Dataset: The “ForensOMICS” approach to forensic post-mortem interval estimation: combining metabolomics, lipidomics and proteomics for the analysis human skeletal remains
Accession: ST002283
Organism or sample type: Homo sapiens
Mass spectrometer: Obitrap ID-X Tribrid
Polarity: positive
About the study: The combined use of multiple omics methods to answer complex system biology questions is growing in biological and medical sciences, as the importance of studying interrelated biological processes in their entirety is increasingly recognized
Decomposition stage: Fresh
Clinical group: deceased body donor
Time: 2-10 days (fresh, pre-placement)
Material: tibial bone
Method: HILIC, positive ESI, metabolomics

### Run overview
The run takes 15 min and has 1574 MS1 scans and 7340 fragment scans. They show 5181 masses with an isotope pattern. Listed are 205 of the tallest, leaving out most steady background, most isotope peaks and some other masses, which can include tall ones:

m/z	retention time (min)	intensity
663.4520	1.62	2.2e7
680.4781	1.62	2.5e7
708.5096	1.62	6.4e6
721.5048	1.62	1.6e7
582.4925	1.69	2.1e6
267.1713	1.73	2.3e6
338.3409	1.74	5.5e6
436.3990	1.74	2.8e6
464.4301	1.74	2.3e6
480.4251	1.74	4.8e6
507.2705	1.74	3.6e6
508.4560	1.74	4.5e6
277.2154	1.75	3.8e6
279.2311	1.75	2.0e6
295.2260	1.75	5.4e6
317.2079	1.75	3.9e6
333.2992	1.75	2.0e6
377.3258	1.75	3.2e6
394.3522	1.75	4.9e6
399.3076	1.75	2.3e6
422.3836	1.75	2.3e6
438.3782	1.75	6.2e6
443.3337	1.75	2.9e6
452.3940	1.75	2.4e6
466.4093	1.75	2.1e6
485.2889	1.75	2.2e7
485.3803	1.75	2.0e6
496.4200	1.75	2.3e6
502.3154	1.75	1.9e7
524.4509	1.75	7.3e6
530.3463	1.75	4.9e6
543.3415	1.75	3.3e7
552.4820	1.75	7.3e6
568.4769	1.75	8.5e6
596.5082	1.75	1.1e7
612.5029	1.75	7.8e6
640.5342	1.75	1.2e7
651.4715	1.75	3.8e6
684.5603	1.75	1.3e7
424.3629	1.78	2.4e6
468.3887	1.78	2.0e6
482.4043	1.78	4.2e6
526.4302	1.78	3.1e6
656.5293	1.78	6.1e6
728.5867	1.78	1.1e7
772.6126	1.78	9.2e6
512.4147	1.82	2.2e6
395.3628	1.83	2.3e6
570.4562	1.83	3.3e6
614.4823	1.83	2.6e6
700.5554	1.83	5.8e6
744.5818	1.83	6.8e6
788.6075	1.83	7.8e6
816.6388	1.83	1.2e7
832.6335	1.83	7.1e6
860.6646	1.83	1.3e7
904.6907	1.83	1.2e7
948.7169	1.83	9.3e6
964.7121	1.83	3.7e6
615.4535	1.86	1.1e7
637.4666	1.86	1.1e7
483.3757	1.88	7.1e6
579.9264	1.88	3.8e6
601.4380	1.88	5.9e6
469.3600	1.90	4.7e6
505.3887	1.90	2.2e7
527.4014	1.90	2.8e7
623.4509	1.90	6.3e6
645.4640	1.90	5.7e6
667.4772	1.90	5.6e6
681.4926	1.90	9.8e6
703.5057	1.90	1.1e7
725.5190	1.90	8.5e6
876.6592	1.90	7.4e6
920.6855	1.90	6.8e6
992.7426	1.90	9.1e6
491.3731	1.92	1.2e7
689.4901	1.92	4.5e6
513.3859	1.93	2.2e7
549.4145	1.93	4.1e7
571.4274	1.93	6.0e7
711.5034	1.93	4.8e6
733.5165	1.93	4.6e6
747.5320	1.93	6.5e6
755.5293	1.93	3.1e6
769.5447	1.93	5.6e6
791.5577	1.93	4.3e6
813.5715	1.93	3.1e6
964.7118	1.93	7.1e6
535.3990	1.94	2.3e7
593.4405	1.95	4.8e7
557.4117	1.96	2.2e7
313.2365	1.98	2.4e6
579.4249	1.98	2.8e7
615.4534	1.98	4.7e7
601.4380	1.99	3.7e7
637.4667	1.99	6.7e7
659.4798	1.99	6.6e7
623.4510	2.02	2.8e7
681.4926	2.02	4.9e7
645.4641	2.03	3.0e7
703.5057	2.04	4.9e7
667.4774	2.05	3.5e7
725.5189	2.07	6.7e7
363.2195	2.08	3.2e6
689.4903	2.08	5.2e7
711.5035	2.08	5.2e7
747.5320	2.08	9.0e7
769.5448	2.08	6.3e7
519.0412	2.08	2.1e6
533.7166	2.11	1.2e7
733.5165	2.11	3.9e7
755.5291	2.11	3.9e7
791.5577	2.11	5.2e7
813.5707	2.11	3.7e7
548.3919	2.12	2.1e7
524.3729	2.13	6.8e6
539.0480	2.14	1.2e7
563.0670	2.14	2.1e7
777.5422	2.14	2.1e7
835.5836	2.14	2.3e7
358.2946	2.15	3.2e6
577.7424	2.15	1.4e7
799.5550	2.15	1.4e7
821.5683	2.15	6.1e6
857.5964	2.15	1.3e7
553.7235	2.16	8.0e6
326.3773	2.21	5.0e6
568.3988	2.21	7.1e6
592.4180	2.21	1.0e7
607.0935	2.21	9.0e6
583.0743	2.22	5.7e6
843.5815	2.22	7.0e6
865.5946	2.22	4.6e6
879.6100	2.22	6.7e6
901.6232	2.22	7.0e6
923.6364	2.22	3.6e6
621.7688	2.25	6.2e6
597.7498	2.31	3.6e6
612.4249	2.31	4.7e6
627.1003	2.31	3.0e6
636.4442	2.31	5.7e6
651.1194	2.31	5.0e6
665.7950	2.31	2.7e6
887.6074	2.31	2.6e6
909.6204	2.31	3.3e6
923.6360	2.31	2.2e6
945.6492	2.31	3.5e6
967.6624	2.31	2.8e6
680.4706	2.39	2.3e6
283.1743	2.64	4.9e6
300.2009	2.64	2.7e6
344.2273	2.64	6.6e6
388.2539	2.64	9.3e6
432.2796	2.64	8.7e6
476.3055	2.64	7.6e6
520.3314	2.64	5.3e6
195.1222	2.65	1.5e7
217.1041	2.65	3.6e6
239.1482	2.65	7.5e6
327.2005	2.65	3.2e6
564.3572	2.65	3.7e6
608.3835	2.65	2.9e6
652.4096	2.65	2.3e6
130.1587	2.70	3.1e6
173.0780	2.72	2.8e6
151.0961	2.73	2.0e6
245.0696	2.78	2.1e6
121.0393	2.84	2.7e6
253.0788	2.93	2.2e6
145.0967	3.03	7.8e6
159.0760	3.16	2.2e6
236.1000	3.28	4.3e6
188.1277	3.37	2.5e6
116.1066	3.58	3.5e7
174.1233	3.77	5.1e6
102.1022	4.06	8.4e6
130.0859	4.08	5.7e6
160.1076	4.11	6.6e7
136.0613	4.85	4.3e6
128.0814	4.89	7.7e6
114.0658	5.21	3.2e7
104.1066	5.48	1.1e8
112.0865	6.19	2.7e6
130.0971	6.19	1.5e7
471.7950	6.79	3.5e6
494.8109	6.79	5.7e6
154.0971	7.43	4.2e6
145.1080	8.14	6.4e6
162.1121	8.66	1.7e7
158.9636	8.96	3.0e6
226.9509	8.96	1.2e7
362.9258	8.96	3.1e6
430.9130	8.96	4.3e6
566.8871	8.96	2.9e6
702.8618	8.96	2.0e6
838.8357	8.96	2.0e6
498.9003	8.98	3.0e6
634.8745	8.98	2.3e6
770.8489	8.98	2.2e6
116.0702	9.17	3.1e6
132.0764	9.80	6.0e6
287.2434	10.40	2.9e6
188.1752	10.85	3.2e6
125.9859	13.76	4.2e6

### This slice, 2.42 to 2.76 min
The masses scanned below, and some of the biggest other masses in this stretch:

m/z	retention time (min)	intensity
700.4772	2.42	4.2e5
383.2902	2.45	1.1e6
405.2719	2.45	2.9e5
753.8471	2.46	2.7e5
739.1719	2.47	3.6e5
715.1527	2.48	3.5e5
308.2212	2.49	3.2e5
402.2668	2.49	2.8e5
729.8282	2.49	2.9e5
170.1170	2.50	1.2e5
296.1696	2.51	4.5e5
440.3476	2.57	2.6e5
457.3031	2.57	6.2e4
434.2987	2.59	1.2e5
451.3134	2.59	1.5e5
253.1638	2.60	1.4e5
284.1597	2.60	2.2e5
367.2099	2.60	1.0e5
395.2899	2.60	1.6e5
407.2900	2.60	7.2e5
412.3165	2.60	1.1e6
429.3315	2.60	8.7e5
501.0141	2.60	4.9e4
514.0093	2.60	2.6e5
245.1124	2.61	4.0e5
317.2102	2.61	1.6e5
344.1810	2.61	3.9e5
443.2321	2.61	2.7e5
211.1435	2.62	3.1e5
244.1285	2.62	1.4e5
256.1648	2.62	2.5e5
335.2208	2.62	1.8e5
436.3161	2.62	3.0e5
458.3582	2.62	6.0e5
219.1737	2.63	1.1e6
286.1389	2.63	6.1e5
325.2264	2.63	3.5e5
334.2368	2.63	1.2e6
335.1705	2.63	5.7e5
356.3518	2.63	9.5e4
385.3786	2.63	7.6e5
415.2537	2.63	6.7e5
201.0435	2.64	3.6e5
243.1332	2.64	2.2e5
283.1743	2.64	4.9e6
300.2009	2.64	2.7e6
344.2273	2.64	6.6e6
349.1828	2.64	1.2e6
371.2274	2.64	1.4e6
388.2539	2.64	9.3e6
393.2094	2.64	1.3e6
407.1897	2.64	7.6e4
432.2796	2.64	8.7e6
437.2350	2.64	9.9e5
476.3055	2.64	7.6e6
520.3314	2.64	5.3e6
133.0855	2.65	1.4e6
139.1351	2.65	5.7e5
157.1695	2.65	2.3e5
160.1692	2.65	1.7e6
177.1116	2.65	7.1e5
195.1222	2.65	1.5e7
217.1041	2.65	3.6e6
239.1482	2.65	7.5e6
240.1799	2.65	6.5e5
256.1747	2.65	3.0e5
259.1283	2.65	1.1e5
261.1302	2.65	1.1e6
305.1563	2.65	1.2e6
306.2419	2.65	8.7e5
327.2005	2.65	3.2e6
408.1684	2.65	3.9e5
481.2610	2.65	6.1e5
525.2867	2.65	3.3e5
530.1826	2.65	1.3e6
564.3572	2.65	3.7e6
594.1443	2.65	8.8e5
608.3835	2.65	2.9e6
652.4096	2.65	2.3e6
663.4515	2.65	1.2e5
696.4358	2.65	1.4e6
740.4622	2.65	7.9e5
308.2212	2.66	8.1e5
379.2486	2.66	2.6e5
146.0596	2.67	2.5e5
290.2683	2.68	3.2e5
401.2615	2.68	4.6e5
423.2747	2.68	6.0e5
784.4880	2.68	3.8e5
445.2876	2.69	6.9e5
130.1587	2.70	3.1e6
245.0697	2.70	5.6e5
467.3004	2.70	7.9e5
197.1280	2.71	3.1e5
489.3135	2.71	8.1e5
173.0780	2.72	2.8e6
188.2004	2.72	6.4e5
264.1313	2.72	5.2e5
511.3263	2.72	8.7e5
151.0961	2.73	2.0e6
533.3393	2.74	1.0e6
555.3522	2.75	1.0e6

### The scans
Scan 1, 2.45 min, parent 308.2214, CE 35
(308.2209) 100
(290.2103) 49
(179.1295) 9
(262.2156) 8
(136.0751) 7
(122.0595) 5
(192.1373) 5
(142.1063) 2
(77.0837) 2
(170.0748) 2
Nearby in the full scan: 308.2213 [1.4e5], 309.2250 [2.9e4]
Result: Likely formula C18H29NO3 ([M+H]+, ion C18H30NO3+).
Annotated peaks:
- 308.2209: precursor
- 290.2103: C18H28NO2+ loss of H2O
- 262.2156: C17H28NO+ loss of CH2O2
- 192.1373: C12H18NO+
- 179.1295: C11H17NO+•
- 136.0751: C8H10NO+
- 122.0595: C7H8NO+

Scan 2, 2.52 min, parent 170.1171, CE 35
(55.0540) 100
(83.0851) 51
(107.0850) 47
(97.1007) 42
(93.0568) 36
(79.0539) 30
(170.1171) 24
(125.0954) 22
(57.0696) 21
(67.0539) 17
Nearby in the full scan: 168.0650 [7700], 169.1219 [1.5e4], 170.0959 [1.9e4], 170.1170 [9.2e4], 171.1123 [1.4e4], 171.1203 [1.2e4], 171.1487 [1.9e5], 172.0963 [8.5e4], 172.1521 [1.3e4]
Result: The ion is C9H16NO2+.
Annotated peaks:
- 170.1171: precursor
- 125.0954: C8H13O+ loss of CH3NO
- 107.0850: C8H11+ loss of CH5NO2
- 97.1007: C7H13+ loss of C2H3NO2
- 93.0568: C6H7N+•
- 83.0851: C6H11+ loss of C3H5NO2
- 79.0539: C6H7+ loss of C3H9NO2
- 67.0539: C5H7+
- 57.0696: C4H9+
- 55.0540: C4H7+

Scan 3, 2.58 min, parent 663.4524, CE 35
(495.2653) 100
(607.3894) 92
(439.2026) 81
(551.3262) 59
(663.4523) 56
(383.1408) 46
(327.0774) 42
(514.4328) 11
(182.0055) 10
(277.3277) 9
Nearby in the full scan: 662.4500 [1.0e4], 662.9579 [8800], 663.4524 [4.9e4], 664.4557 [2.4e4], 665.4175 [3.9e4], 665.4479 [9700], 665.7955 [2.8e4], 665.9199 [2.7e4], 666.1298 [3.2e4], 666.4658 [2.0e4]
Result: [M+H]+ of C42H63O4P; probably Tris(2,4-di-tert-butylphenyl)phosphate, CC(C)(C)c1ccc(OP(=O)(Oc2ccc(C(C)(C)C)cc2C(C)(C)C)Oc2ccc(C(C)(C)C)cc2C(C)(C)C)c(C(C)(C)C)c1 or a near isomer.
Annotated peaks:
- 663.4523: precursor
- 607.3894: C38H56O4P+ loss of C4H8
- 551.3262: C34H48O4P+
- 495.2653: C30H40O4P+
- 439.2026: C26H32O4P+
- 327.0774: C18H16O4P+
Structure candidates for C42H63O4P [M+H]+, most likely first:
- 0.38 Tris(2,4-di-tert-butylphenyl)phosphate, CC(C)(C)c1ccc(OP(=O)(Oc2ccc(C(C)(C)C)cc2C(C)(C)C)Oc2ccc(C(C)(C)C)cc2C(C)(C)C)c(C(C)(C)C)c1
- 0.04 tris(3,5-ditert-butylphenyl) phosphate, CC(C)(C)c1cc(OP(=O)(Oc2cc(C(C)(C)C)cc(C(C)(C)C)c2)Oc2cc(C(C)(C)C)cc(C(C)(C)C)c2)cc(C(C)(C)C)c1
- 0.58 other

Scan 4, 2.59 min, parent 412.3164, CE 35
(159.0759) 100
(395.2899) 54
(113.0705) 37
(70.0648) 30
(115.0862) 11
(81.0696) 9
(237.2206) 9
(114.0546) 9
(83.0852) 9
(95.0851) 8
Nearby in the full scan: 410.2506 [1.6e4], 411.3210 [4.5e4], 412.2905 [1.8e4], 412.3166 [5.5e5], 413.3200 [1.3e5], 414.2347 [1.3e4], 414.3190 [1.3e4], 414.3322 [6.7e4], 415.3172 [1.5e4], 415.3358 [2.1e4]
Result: A weak lead: FA 16:1 amide of citrulline, C22H41N3O4, [M+H]+.
Annotated peaks:
- 395.2899: C22H39N2O4+ loss of NH3
- 237.2206: C16H29O+
- 159.0759: C6H11N2O3+
- 115.0862: C5H11N2O+
- 114.0546: C5H8NO2+
- 113.0705: C5H9N2O+
- 95.0851: C7H11+
- 83.0852: C6H11+
- 81.0696: C6H9+
- 70.0648: C4H8N+

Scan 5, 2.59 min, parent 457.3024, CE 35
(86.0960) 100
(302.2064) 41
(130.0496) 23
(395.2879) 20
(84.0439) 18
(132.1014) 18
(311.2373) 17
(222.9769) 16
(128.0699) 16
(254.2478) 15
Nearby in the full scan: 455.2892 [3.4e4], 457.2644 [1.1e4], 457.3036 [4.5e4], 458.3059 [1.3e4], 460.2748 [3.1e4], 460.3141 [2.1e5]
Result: Formula candidates: C20H46N2O7P+, score 0.10. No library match.

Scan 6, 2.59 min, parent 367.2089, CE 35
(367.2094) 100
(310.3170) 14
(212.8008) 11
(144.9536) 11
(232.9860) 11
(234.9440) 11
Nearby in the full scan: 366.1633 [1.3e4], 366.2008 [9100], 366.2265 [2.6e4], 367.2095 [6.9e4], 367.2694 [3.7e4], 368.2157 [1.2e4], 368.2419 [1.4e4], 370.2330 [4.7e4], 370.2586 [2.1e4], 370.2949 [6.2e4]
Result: Best ion formula, uncertain: C18H32NaO6+. This ion alone may not settle the call.

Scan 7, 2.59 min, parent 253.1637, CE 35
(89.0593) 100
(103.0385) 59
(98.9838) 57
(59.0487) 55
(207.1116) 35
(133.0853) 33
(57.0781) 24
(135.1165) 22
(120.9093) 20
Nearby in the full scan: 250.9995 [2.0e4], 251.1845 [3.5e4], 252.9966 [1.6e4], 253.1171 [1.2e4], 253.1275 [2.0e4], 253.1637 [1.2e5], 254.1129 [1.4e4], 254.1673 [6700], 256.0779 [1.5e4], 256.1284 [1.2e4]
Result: Likely formula C11H24O6 ([M+H]+, ion C11H25O6+).
Annotated peaks:
- 135.1165: C10H15+
- 133.0853: C6H13O3+
- 103.0385: C4H7O3+
- 89.0593: C4H9O2+
- 59.0487: C3H7O+
Structure candidates for C11H24O6 [M+H]+, most likely first:
- 0.09 2,5,8,11,14-Pentaoxahexadecan-16-ol, COCCOCCOCCOCCOCCO
- 0.03 COCCOCCOCOCCOCCOC
- 0.88 other

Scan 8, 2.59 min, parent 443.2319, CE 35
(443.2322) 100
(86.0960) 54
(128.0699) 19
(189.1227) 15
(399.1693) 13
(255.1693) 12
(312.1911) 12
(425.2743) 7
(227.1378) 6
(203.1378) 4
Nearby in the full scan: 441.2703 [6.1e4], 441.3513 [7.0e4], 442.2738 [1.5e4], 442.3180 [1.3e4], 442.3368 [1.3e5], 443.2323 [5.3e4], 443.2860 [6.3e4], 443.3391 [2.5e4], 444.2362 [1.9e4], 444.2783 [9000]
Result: The ion is C28H31N2O3+. This scan alone may not settle the call. The spectrum may be mixed.
Annotated peaks:
- 443.2322: precursor
- 399.1693: C25H23N2O3+ loss of C3H8
- 255.1693: C13H23N2O3+
- 227.1378: C11H19N2O3+
- 203.1378: C9H19N2O3+
- 189.1227: C8H17N2O3+
- 128.0699: C6H10NO2+
- 86.0960: C5H12N+

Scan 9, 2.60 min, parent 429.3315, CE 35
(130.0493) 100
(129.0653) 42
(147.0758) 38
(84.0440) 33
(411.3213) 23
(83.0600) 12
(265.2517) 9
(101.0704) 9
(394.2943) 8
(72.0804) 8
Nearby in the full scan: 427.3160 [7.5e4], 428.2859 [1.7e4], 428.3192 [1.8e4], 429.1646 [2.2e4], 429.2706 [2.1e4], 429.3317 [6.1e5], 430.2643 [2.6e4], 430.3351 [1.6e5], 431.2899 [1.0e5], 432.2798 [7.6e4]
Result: Likely formula C23H44N2O5 ([M+H]+, ion C23H45N2O5+). Likely class: Carboxylic acids and derivatives.
Annotated peaks:
- 411.3213: C23H43N2O4+ loss of H2O
- 394.2943: C23H40NO4+ loss of H2O + NH3
- 265.2517: C18H33O+
- 147.0758: C5H11N2O3+
- 130.0493: C5H8NO3+
- 129.0653: C5H9N2O2+
- 101.0704: C4H9N2O+
- 84.0440: C4H6NO+
- 83.0600: C4H7N2+
- 72.0804: C4H10N+

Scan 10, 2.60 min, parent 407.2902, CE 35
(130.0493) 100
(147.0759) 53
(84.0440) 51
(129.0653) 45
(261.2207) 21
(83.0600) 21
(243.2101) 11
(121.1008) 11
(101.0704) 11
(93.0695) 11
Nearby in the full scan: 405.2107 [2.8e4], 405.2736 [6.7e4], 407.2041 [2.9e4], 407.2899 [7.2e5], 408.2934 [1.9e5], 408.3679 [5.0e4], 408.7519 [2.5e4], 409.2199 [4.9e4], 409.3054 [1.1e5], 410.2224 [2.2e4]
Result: Lipid FA 18:3 amide of glutamine (C23H38N2O4, [M+H]+), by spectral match.
Annotated peaks:
- 261.2207: C18H29O+
- 243.2101: C18H27+
- 147.0759: C5H11N2O3+
- 130.0493: C5H8NO3+
- 129.0653: C5H9N2O2+
- 121.1008: C9H13+
- 101.0704: C4H9N2O+
- 93.0695: C7H9+
- 84.0440: C4H6NO+
- 83.0600: C4H7N2+

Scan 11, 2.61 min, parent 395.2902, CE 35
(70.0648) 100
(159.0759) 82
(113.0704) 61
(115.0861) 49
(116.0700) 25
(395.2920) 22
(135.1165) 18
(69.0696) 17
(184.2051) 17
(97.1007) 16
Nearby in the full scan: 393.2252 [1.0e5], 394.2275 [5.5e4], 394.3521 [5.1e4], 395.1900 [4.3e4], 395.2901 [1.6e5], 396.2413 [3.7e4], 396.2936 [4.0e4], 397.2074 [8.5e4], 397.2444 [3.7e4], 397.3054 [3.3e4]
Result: Comes out with scan 4, and together they fit one molecule, C22H41N3O4, as [M+H]+ there and [M+H-NH3]+ here. That would make the ion C22H39N2O4+.
Annotated peaks:
- 395.2920: precursor
- 184.2051: C12H26N+
- 159.0759: C6H11N2O3+
- 135.1165: C10H15+
- 116.0700: C5H10NO2+
- 115.0861: C5H11N2O+
- 113.0704: C5H9N2O+
- 97.1007: C7H13+
- 70.0648: C4H8N+
- 69.0696: C5H9+

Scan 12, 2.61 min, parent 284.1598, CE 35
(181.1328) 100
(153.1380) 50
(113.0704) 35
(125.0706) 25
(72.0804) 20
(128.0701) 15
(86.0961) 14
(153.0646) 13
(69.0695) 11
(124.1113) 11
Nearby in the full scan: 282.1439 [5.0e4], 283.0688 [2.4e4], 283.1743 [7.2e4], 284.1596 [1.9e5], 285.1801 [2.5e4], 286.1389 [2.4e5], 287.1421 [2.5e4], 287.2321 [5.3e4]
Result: Best ion formula, uncertain: C13H22N3O4+. This ion alone may not settle the call.
Annotated peaks:
- 181.1328: C10H17N2O+
- 153.1380: C9H17N2+
- 153.0646: C7H9N2O2+
- 128.0701: C6H10NO2+
- 125.0706: C6H9N2O+
- 124.1113: C8H14N+
- 113.0704: C5H9N2O+
- 86.0961: C5H12N+
- 72.0804: C4H10N+
- 69.0695: C5H9+

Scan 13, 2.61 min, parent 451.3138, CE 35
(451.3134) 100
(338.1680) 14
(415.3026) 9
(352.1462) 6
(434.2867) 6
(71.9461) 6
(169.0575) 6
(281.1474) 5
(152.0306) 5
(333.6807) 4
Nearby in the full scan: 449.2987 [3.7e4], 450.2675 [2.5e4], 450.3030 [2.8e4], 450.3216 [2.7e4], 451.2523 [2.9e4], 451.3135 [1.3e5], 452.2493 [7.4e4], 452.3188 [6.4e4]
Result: Comes out with scan 9, and the two masses fit one molecule, C23H44N2O5, as [M+H]+ there and [M+Na]+ here. That would make the ion C23H44N2NaO5+.

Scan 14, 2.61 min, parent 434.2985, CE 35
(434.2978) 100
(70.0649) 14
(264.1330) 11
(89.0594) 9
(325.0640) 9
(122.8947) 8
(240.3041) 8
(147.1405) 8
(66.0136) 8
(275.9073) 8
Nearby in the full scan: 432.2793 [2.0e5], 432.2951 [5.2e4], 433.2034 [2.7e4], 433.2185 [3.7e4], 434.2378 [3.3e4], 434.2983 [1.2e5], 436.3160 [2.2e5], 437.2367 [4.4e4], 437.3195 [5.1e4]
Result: Appears at about the same time as scan 4, and the two masses fit one molecule, C22H41N3O4, as [M+H]+ there and [M+Na]+ here. The ion is then C22H41N3NaO4+.

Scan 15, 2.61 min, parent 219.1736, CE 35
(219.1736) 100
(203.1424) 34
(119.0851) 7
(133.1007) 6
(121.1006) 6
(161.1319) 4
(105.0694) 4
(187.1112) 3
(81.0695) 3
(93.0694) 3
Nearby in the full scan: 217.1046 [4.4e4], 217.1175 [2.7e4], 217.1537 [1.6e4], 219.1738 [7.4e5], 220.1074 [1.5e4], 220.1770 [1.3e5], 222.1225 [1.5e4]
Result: The ion is C15H23O+. Possibly formed in the source.
Annotated peaks:
- 219.1736: precursor
- 203.1424: C14H19O+ loss of CH4
- 161.1319: C12H17+ loss of C3H6O
- 133.1007: C10H13+ loss of C5H10O
- 121.1006: C9H13+ loss of C6H10O
- 119.0851: C9H11+
- 105.0694: C8H9+
- 93.0694: C7H9+
- 81.0695: C6H9+

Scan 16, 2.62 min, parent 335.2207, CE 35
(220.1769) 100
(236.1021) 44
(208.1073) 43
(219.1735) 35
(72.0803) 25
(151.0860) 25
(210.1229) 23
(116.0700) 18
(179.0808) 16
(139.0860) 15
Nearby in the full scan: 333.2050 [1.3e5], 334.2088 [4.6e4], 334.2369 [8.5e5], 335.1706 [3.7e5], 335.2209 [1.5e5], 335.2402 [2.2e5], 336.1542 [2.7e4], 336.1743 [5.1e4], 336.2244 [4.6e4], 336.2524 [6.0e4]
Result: Likely formula C20H30O4 ([M+H]+, ion C20H31O4+). Much of the strong signal is not assigned to this ion. The spectrum may be mixed.

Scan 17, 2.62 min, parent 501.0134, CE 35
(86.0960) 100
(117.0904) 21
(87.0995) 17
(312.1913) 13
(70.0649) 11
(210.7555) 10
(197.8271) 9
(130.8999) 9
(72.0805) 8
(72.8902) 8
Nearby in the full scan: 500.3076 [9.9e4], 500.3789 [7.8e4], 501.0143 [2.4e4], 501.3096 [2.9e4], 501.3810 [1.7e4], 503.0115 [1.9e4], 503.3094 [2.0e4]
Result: No confident formula. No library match. The spectrum may be mixed.

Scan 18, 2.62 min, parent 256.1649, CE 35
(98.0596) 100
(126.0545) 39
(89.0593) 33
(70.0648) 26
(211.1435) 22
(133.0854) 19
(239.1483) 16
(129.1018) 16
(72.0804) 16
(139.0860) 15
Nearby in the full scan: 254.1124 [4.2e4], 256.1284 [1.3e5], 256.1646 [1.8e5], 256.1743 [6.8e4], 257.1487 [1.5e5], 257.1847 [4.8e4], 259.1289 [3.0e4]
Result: Best ion formula, uncertain: C12H22N3O3+. The spectrum may be mixed.
Annotated peaks:
- 211.1435: C11H19N2O2+ loss of CH3NO
- 139.0860: C7H11N2O+
- 129.1018: C6H13N2O+
- 126.0545: C6H8NO2+
- 98.0596: C5H8NO+
- 72.0804: C4H10N+
- 70.0648: C4H8N+

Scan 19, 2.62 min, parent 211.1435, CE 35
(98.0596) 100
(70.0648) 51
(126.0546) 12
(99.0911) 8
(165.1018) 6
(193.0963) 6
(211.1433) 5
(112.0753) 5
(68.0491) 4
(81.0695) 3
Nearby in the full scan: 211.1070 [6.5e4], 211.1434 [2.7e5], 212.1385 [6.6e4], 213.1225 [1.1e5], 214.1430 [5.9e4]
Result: The ion is C11H19N2O2+.
Annotated peaks:
- 211.1433: precursor
- 165.1018: C9H13N2O+ loss of C2H6O
- 126.0546: C6H8NO2+ loss of C5H11N
- 112.0753: C6H10NO+ loss of C5H9NO
- 99.0911: C5H11N2+
- 98.0596: C5H8NO+
- 70.0648: C4H8N+

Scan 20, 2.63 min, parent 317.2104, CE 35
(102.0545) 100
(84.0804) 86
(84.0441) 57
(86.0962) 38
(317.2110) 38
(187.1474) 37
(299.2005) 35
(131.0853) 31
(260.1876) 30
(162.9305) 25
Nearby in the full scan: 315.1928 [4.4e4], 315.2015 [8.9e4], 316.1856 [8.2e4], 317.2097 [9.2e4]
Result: Mass differences fit H2O to 299.2005. No confident formula. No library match.

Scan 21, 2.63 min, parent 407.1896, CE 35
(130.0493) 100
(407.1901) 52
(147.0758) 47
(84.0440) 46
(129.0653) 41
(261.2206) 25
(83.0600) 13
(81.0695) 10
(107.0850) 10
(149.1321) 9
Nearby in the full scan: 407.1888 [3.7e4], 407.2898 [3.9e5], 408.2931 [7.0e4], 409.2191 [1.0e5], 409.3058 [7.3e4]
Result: No confident formula. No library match. The spectrum may be mixed.

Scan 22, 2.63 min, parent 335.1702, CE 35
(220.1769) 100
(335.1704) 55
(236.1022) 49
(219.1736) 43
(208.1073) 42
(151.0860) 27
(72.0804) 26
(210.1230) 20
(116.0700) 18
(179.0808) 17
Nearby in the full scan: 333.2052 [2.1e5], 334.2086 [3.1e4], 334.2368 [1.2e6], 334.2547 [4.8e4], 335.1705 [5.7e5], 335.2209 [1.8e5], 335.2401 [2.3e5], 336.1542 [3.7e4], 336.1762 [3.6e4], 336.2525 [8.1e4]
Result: Likely formula C16H22N4O4 ([M+H]+, ion C16H23N4O4+).
Annotated peaks:
- 335.1704: precursor
- 236.1022: C11H14N3O3+ loss of C5H9NO
- 210.1230: C10H16N3O2+
- 208.1073: C10H14N3O2+
- 179.0808: C9H11N2O2+
- 151.0860: C8H11N2O+
- 116.0700: C5H10NO2+
- 72.0804: C4H10N+

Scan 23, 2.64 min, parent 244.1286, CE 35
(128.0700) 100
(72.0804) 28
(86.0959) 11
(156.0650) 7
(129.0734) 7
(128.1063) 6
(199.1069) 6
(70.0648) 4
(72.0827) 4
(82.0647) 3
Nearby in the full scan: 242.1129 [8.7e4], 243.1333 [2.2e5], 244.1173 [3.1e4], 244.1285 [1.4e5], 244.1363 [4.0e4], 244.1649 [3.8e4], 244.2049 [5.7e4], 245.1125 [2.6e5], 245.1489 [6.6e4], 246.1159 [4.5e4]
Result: Best ion formula, uncertain: C10H18N3O4+. The spectrum may be mixed.
Annotated peaks:
- 199.1069: C9H15N2O3+ loss of CH3NO
- 156.0650: C7H10NO3+ loss of C3H8N2O
- 128.1063: C7H14NO+
- 128.0700: C6H10NO2+
- 86.0959: C5H12N+
- 72.0804: C4H10N+
- 70.0648: C4H8N+

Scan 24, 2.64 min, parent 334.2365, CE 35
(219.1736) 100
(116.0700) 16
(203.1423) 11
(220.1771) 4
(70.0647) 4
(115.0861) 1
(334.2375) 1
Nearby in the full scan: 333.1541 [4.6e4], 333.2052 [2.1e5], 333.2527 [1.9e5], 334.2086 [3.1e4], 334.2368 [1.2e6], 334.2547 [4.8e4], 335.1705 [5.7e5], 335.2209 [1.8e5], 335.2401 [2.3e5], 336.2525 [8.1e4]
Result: Likely formula C20H31NO3 ([M+H]+, ion C20H32NO3+). Likely class: Carboxylic acids and derivatives.
Annotated peaks:
- 334.2375: precursor
- 219.1736: C15H23O+
- 203.1423: C14H19O+
- 116.0700: C5H10NO2+
- 70.0647: C4H8N+
Structure candidates for C20H31NO3 [M+H]+, most likely first:
- 0.22 CC(C)(C)c1cc(CN2CCCC2C(=O)O)cc(C(C)(C)C)c1O (in silico)
- 0.78 other

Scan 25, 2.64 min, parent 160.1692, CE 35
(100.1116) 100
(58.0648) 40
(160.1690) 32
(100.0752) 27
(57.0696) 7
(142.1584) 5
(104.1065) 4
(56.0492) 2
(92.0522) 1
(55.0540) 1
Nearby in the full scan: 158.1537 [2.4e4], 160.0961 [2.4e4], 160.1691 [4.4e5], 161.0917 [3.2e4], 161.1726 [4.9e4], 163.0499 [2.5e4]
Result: Likely formula C9H21NO ([M+H]+, ion C9H22NO+).
Annotated peaks:
- 160.1690: precursor
- 142.1584: C9H20N+ loss of H2O
- 100.1116: C6H14N+ loss of C3H8O
- 58.0648: C3H8N+
- 57.0696: C4H9+
Structure candidates for C9H21NO [M+H]+, most likely first:
- 0.15 4-[butyl(methyl)amino]butan-2-ol, CCCCN(C)CCC(C)O (in silico)
- 0.85 other

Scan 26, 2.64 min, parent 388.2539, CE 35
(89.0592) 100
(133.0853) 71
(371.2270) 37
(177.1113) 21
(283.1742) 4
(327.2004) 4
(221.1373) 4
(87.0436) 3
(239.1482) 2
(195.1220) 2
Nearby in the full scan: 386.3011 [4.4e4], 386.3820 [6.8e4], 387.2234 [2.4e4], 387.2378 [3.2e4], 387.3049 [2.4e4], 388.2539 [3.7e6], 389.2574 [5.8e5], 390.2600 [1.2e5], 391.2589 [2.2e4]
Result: [M+NH4]+ of C16H34O9: Octaethylene glycol, OCCOCCOCCOCCOCCOCCOCCOCCO, or an isomer much like it. Likely class: Organooxygen compounds.
Annotated peaks:
- 371.2270: C16H35O9+ loss of NH3
- 327.2004: C14H31O8+ loss of C2H7NO
- 283.1742: C12H27O7+
- 177.1113: C8H17O4+
- 133.0853: C6H13O3+
- 89.0592: C4H9O2+
Structure candidates for C16H34O9 [M+NH4]+, most likely first:
- 0.46 Octaethylene glycol, OCCOCCOCCOCCOCCOCCOCCOCCO
- 0.54 other

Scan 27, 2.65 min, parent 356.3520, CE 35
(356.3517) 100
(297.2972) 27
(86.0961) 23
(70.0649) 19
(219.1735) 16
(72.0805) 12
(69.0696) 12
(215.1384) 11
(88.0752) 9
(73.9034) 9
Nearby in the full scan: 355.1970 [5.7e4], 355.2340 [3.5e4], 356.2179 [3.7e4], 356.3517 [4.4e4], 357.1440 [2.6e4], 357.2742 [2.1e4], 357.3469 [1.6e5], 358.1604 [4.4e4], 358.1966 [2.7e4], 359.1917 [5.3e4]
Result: Best ion formula, uncertain: C22H46NO2+.

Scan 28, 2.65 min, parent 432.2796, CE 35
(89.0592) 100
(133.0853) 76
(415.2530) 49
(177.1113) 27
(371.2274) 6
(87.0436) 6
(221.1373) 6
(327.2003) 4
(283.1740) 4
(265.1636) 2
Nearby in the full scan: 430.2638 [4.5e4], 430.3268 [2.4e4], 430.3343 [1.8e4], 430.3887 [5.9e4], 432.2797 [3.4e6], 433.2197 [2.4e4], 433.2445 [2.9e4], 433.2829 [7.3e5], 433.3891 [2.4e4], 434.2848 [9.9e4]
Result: [M+NH4]+ of C18H38O10: Nonaethylene glycol, OCCOCCOCCOCCOCCOCCOCCOCCOCCO, or an isomer much like it. Likely class: Organooxygen compounds.
Annotated peaks:
- 415.2530: C18H39O10+ loss of NH3
- 221.1373: C10H21O5+
- 177.1113: C8H17O4+
- 133.0853: C6H13O3+
- 89.0592: C4H9O2+
- 87.0436: C4H7O2+
Structure candidates for C18H38O10 [M+NH4]+, most likely first:
- 0.44 Nonaethylene glycol, OCCOCCOCCOCCOCCOCCOCCOCCOCCO
- 0.56 other

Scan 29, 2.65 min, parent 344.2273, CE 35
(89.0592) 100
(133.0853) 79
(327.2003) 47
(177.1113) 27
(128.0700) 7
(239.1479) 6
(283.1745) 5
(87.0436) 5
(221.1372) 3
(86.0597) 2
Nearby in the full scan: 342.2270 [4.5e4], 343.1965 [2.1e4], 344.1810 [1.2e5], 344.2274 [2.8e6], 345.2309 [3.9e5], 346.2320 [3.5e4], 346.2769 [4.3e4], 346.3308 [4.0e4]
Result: Likely heptaethylene glycol, OCCOCCOCCOCCOCCOCCOCCO (C14H30O8, [M+NH4]+).
Annotated peaks:
- 327.2003: C14H31O8+ loss of NH3
- 283.1745: C12H27O7+ (*OCCOCCOCCOCCOCCOCCO)
- 239.1479: C10H23O6+ (*OCCOCCOCCOCCOCCO)
- 177.1113: C8H17O4+ (*CCOCCOCCOCCO)
- 133.0853: C6H13O3+ (*CCOCCOCCO)
- 89.0592: C4H9O2+ (*CCOCCO)
- 87.0436: C4H7O2+
Structure candidates for C14H30O8 [M+NH4]+, most likely first:
- 0.72 heptaethylene glycol, OCCOCCOCCOCCOCCOCCOCCO
- 0.28 other

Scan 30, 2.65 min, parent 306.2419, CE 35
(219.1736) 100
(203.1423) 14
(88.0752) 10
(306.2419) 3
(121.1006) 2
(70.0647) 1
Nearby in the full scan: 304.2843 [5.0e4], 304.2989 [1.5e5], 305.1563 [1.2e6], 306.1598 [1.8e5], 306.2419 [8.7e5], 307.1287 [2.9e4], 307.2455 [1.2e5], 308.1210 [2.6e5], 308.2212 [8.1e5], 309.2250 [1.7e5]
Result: The ion is C19H32NO2+. Likely class: Benzene and substituted derivatives.
Annotated peaks:
- 306.2419: precursor
- 219.1736: C15H23O+ loss of C4H9NO
- 203.1423: C14H19O+
- 88.0752: C4H10NO+

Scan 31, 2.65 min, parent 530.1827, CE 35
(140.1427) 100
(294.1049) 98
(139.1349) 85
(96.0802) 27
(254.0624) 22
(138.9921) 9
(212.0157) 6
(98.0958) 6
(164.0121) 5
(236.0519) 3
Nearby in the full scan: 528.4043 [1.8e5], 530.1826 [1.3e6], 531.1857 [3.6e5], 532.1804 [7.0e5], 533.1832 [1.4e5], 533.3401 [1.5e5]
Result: No confident formula. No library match.

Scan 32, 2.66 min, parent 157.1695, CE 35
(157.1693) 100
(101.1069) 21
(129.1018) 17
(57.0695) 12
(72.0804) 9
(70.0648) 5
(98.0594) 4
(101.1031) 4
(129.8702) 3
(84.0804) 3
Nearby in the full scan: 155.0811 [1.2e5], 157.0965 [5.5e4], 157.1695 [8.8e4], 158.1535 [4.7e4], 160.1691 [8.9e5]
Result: Likely formula C9H20N2 ([M+H]+, ion C9H21N2+).
Annotated peaks:
- 157.1693: precursor
- 101.1069: C5H13N2+ loss of C4H8
- 84.0804: C5H10N+ loss of C4H11N
- 72.0804: C4H10N+ loss of C5H11N
- 70.0648: C4H8N+ loss of C5H13N
- 57.0695: C4H9+

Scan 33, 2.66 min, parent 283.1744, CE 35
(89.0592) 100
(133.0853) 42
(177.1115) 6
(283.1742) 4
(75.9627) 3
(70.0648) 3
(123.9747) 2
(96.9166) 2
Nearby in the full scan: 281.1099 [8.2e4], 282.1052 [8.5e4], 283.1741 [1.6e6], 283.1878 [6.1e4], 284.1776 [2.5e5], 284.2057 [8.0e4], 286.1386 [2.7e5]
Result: Likely Hexaethylene glycol, OCCOCCOCCOCCOCCOCCO (C12H26O7, [M+H]+). Likely class: Organooxygen compounds.
Annotated peaks:
- 283.1742: precursor
- 177.1115: C8H17O4+ (*CCOCCOCCOCCO)
- 133.0853: C6H13O3+ (*CCOCCOCCO)
- 89.0592: C4H9O2+ (*CCOCCO)
Structure candidates for C12H26O7 [M+H]+, most likely first:
- 0.83 Hexaethylene glycol, OCCOCCOCCOCCOCCOCCO
- 0.17 other

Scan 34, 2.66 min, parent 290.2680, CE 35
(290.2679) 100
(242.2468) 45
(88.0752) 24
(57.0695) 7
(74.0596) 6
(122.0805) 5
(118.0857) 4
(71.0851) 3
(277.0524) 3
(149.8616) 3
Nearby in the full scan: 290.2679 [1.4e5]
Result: Likely formula C16H35NO3 ([M+H]+, ion C16H36NO3+).
Annotated peaks:
- 290.2679: precursor
- 242.2468: C15H32NO+ loss of CH4O2
- 122.0805: C4H12NO3+
- 118.0857: C5H12NO2+
- 88.0752: C4H10NO+
- 74.0596: C3H8NO+
- 71.0851: C5H11+
- 57.0695: C4H9+
Structure candidates for C16H35NO3 [M+H]+, most likely first:
- 0.49 N,N-bis(2-hydroxyethyl)dodecan-1-amine oxide, CCCCCCCCCCCC[N+]([O-])(CCO)CCO
- 0.51 other

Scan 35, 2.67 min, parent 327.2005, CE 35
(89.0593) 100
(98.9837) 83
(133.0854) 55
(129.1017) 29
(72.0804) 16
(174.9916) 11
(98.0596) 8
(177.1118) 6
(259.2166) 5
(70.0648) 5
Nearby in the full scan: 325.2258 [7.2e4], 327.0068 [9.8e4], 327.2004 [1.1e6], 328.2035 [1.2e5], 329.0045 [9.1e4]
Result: Elutes with scan 29, and together they fit one molecule, C14H30O8, as [M+NH4]+ there and [M+H]+ here. Without that clue: No confident formula. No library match.

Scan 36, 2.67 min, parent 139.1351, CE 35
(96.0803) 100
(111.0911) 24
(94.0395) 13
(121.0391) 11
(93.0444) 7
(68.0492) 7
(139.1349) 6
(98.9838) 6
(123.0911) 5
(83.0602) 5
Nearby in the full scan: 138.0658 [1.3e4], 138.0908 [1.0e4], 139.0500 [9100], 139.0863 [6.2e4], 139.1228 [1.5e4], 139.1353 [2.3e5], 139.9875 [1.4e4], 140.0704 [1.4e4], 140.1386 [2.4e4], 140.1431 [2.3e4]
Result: No confident formula. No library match.

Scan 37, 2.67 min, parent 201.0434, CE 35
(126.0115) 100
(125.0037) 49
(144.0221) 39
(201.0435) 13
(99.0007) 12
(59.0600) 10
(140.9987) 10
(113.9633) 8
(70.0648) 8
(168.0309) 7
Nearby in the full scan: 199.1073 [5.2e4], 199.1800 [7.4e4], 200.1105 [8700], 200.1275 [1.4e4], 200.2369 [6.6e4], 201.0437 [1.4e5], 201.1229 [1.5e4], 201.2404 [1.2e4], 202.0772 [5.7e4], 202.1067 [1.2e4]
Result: Likely formula C6H8N4O2S ([M+H]+, ion C6H9N4O2S+).
Annotated peaks:
- 201.0435: precursor
- 144.0221: C4H6N3OS+ loss of C2H3NO
- 126.0115: C4H4N3S+ loss of C2H5NO2
- 125.0037: C4H3N3S+•
- 113.9633: C3NO2S+ loss of C3H9N3
- 99.0007: C3H3N2S+
- 70.0648: C4H8N+
- 59.0600: C2H7N2+
Structure candidates for C6H8N4O2S [M+H]+, most likely first:
- 0.51 2-(2-amino-1,3-thiazol-4-yl)-2-methoxyiminoacetamide, CON=C(C(N)=O)c1csc(N)n1
- 0.49 other

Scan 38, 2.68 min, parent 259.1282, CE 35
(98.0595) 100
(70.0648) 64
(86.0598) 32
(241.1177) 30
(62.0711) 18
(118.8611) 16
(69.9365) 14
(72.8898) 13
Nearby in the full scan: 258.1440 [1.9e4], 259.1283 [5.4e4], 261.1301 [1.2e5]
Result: Likely formula C11H18N2O5 ([M+H]+, ion C11H19N2O5+). Likely class: Carboxylic acids and derivatives.
Annotated peaks:
- 241.1177: C11H17N2O4+ loss of H2O
- 98.0595: C5H8NO+
- 86.0598: C4H8NO+
- 70.0648: C4H8N+

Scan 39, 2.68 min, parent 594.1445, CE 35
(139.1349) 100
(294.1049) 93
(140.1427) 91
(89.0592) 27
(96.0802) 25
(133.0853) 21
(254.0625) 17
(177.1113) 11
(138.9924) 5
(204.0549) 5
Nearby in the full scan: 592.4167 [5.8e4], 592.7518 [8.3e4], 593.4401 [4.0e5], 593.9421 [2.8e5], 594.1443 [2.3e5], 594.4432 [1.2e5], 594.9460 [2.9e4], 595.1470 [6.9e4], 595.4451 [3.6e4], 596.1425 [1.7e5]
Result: No confident formula. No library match. The spectrum may be mixed.

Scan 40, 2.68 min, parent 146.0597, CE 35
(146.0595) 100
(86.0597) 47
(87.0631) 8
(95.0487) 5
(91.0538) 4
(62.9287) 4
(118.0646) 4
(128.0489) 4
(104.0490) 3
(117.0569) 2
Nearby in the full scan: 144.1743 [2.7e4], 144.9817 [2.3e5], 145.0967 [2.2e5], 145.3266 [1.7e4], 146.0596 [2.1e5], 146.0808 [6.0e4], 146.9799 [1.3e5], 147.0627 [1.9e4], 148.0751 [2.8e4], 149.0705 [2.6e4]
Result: The ion is C9H8NO+.

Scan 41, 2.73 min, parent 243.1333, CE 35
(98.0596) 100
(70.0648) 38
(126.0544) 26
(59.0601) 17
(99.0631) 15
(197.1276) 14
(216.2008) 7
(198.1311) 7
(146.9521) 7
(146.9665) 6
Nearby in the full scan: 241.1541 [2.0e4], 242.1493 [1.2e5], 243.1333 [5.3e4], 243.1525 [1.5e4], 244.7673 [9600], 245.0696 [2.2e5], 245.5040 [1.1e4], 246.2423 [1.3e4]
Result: Likely formula C11H18N2O4 ([M+H]+, ion C11H19N2O4+). Likely class: Carboxylic acids and derivatives.
Annotated peaks:
- 197.1276: C10H17N2O2+ loss of CH2O2
- 126.0544: C6H8NO2+
- 98.0596: C5H8NO+
- 70.0648: C4H8N+
- 59.0601: C2H7N2+
Structure candidates for C11H18N2O4 [M+H]+, most likely first:
- 0.08 CC(C)C(NC(=O)CN1CCCC1=O)C(=O)O
- 0.05 CC(C)C(NC(=O)C1CCCN1C=O)C(=O)O (in silico)
- 0.87 other

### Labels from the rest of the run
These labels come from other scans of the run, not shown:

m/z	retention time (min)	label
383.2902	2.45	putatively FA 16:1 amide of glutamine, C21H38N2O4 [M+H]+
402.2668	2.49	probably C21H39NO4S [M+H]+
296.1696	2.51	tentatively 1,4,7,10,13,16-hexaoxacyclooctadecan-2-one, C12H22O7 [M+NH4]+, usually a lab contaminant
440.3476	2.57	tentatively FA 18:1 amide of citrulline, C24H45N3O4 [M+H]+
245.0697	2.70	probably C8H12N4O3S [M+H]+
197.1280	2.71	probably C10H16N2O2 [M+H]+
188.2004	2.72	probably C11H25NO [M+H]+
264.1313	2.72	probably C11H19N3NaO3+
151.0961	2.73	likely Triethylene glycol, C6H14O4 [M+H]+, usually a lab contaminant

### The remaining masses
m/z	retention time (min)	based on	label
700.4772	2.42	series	likely a PEG-type polymer or detergent, one of a series 44.026 Da apart in neutral mass
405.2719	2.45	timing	probably [M+Na]+ of the molecule that gives 383.2902 (putatively FA 16:1 amide of glutamine)
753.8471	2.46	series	likely a PEG-type polymer or detergent, one of a series 44.026 Da apart in neutral mass
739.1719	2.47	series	likely a PEG-type polymer or detergent, one of a series 44.026 Da apart in neutral mass
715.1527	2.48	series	likely a PEG-type polymer or detergent, one of a series 44.026 Da apart in neutral mass
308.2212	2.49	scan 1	probably C18H29NO3 [M+H]+
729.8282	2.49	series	likely a PEG-type polymer or detergent, one of a series 44.026 Da apart in neutral mass
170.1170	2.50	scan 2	C9H16NO2+
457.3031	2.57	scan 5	no label
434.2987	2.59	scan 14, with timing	probably [M+Na]+ of the molecule that gives 412.3165 (tentatively FA 16:1 amide of citrulline)
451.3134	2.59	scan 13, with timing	probably [M+Na]+ of the molecule that gives 429.3315 (C23H44N2O5)
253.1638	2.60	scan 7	probably C11H24O6 [M+H]+
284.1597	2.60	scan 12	tentatively C13H22N3O4+
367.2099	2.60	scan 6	tentatively C18H32NaO6+
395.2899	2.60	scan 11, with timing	probably [M+H-NH3]+ of the molecule that gives 412.3165 (tentatively FA 16:1 amide of citrulline)
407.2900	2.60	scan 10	putatively FA 18:3 amide of glutamine, C23H38N2O4 [M+H]+
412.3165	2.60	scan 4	tentatively FA 16:1 amide of citrulline, C22H41N3O4 [M+H]+
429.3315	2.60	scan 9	probably C23H44N2O5 [M+H]+
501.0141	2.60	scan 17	no label
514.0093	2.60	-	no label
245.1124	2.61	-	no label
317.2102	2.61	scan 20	no label
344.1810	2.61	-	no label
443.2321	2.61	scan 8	probably C28H31N2O3+ (the spectrum may be mixed)
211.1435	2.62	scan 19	C11H19N2O2+
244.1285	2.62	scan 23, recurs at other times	tentatively C10H18N3O4+ (the spectrum may be mixed) (perhaps background, or a peak's tail)
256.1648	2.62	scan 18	tentatively C12H22N3O3+ (the spectrum may be mixed)
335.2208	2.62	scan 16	probably C20H30O4 [M+H]+ (the spectrum may be mixed)
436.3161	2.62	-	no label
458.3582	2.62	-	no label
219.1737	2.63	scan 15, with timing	C15H23O+, probably an in-source fragment of the molecule that gives 306.2419 (C19H32NO2+)
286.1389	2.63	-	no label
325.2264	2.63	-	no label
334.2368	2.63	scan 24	probably C20H31NO3 [M+H]+
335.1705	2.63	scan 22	probably C16H22N4O4 [M+H]+
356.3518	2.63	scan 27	tentatively C22H46NO2+
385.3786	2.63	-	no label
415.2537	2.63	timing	probably [M+H]+ of the molecule that gives 432.2796 (Nonaethylene glycol or an isomer), usually a lab contaminant
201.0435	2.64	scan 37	probably C6H8N4O2S [M+H]+
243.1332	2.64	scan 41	probably C11H18N2O4 [M+H]+
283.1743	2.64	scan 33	likely Hexaethylene glycol, C12H26O7 [M+H]+, usually a lab contaminant
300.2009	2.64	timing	probably [M+NH4]+ of the molecule that gives 283.1743 (likely Hexaethylene glycol), usually a lab contaminant
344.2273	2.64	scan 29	likely heptaethylene glycol, C14H30O8 [M+NH4]+, usually a lab contaminant
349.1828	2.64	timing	probably [M+Na]+ of the molecule that gives 344.2273 (likely heptaethylene glycol), usually a lab contaminant
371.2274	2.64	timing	probably [M+H]+ of the molecule that gives 388.2539 (Octaethylene glycol or an isomer), usually a lab contaminant
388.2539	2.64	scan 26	Octaethylene glycol or an isomer, C16H34O9 [M+NH4]+, usually a lab contaminant
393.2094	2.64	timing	probably [M+Na]+ of the molecule that gives 388.2539 (Octaethylene glycol or an isomer), usually a lab contaminant
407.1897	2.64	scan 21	no label
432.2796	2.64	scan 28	Nonaethylene glycol or an isomer, C18H38O10 [M+NH4]+, usually a lab contaminant
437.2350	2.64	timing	probably [M+Na]+ of the molecule that gives 432.2796 (Nonaethylene glycol or an isomer), usually a lab contaminant
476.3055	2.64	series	likely a PEG-type polymer or detergent, one of a series 44.026 Da apart in neutral mass
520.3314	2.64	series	likely a PEG-type polymer or detergent, one of a series 44.026 Da apart in neutral mass
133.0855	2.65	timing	probably an in-source fragment of the molecule that gives 388.2539 (Octaethylene glycol or an isomer), usually a lab contaminant
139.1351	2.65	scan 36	no label
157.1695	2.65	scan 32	probably C9H20N2 [M+H]+
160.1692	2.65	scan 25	probably C9H21NO [M+H]+
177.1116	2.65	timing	probably an in-source fragment of the molecule that gives 388.2539 (Octaethylene glycol or an isomer), usually a lab contaminant
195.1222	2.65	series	likely a PEG-type polymer or detergent, one of a series 44.026 Da apart in neutral mass
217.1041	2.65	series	likely a PEG-type polymer or detergent, one of a series 44.026 Da apart in neutral mass
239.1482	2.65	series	likely a PEG-type polymer or detergent, one of a series 44.026 Da apart in neutral mass
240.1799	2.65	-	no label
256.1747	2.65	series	likely a PEG-type polymer or detergent, one of a series 44.026 Da apart in neutral mass
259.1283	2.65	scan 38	probably C11H18N2O5 [M+H]+
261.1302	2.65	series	likely a PEG-type polymer or detergent, one of a series 44.026 Da apart in neutral mass
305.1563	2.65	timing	probably [M+Na]+ of the molecule that gives 283.1743 (likely Hexaethylene glycol), usually a lab contaminant
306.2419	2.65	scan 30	C19H32NO2+
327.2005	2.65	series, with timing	probably [M+H]+ of the molecule that gives 344.2273 (likely heptaethylene glycol), usually a lab contaminant
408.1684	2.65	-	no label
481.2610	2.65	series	likely a PEG-type polymer or detergent, one of a series 44.026 Da apart in neutral mass
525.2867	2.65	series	likely a PEG-type polymer or detergent, one of a series 44.026 Da apart in neutral mass
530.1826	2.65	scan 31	no label
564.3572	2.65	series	likely a PEG-type polymer or detergent, one of a series 44.026 Da apart in neutral mass
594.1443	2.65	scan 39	no label
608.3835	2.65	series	likely a PEG-type polymer or detergent, one of a series 44.026 Da apart in neutral mass
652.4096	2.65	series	likely a PEG-type polymer or detergent, one of a series 44.026 Da apart in neutral mass
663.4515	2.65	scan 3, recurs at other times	likely Tris(2,4-di-tert-butylphenyl)phosphate or an isomer, C42H63O4P [M+H]+, usually a lab contaminant (perhaps background, or a peak's tail)
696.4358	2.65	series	likely a PEG-type polymer or detergent, one of a series 44.026 Da apart in neutral mass
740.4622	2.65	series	likely a PEG-type polymer or detergent, one of a series 44.026 Da apart in neutral mass
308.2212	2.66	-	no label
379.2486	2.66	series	likely a PEG-type polymer or detergent, one of a series 44.026 Da apart in neutral mass
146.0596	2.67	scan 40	probably C9H8NO+
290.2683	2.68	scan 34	probably C16H35NO3 [M+H]+
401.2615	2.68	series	likely a PEG-type polymer or detergent, one of a series 44.026 Da apart in neutral mass
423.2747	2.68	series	likely a PEG-type polymer or detergent, one of a series 44.026 Da apart in neutral mass
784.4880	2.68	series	likely a PEG-type polymer or detergent, one of a series 44.026 Da apart in neutral mass
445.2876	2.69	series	likely a PEG-type polymer or detergent, one of a series 44.026 Da apart in neutral mass
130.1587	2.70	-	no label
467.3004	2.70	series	likely a PEG-type polymer or detergent, one of a series 44.026 Da apart in neutral mass
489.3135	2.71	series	likely a PEG-type polymer or detergent, one of a series 44.026 Da apart in neutral mass
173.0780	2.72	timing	probably [M+Na]+ of the molecule that gives 151.0961 (likely Triethylene glycol), usually a lab contaminant
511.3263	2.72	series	likely a PEG-type polymer or detergent, one of a series 44.026 Da apart in neutral mass
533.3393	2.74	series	likely a PEG-type polymer or detergent, one of a series 44.026 Da apart in neutral mass
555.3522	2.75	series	likely a PEG-type polymer or detergent, one of a series 44.026 Da apart in neutral mass

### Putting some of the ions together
- At 2.45 min, 2 masses probably come from one molecule, putatively FA 16:1 amide of glutamine (C21H38N2O4): 383.2902 [M+H]+ and 405.2719 [M+Na]+.
- At 2.60 min, 3 masses probably come from one molecule, tentatively FA 16:1 amide of citrulline (C22H41N3O4): 412.3165 [M+H]+, 434.2987 [M+Na]+ and 395.2899 [M+H-NH3]+.
- At 2.60 min, 2 masses probably come from one molecule, C23H44N2O5: 429.3315 [M+H]+ and 451.3134 [M+Na]+.
- At 2.64 min, 5 masses probably come from one molecule, Octaethylene glycol or an isomer (C16H34O9), usually a lab contaminant: 388.2539 [M+NH4]+, 371.2274 [M+H]+, 393.2094 [M+Na]+, 133.0855 fragment and 177.1116 fragment.
- At 2.64 min, 3 masses probably come from one molecule, Nonaethylene glycol or an isomer (C18H38O10), usually a lab contaminant: 432.2796 [M+NH4]+, 415.2537 [M+H]+ and 437.2350 [M+Na]+.
- At 2.64 min, 3 masses probably come from one molecule, likely heptaethylene glycol (C14H30O8), usually a lab contaminant: 344.2273 [M+NH4]+, 327.2005 [M+H]+ and 349.1828 [M+Na]+.
- At 2.64 min, 3 masses probably come from one molecule, likely Hexaethylene glycol (C12H26O7), usually a lab contaminant: 283.1743 [M+H]+, 305.1563 [M+Na]+ and 300.2009 [M+NH4]+.
- At 2.73 min, 2 masses probably come from one molecule, likely Triethylene glycol (C6H14O4), usually a lab contaminant: 151.0961 [M+H]+ and 173.0780 [M+Na]+.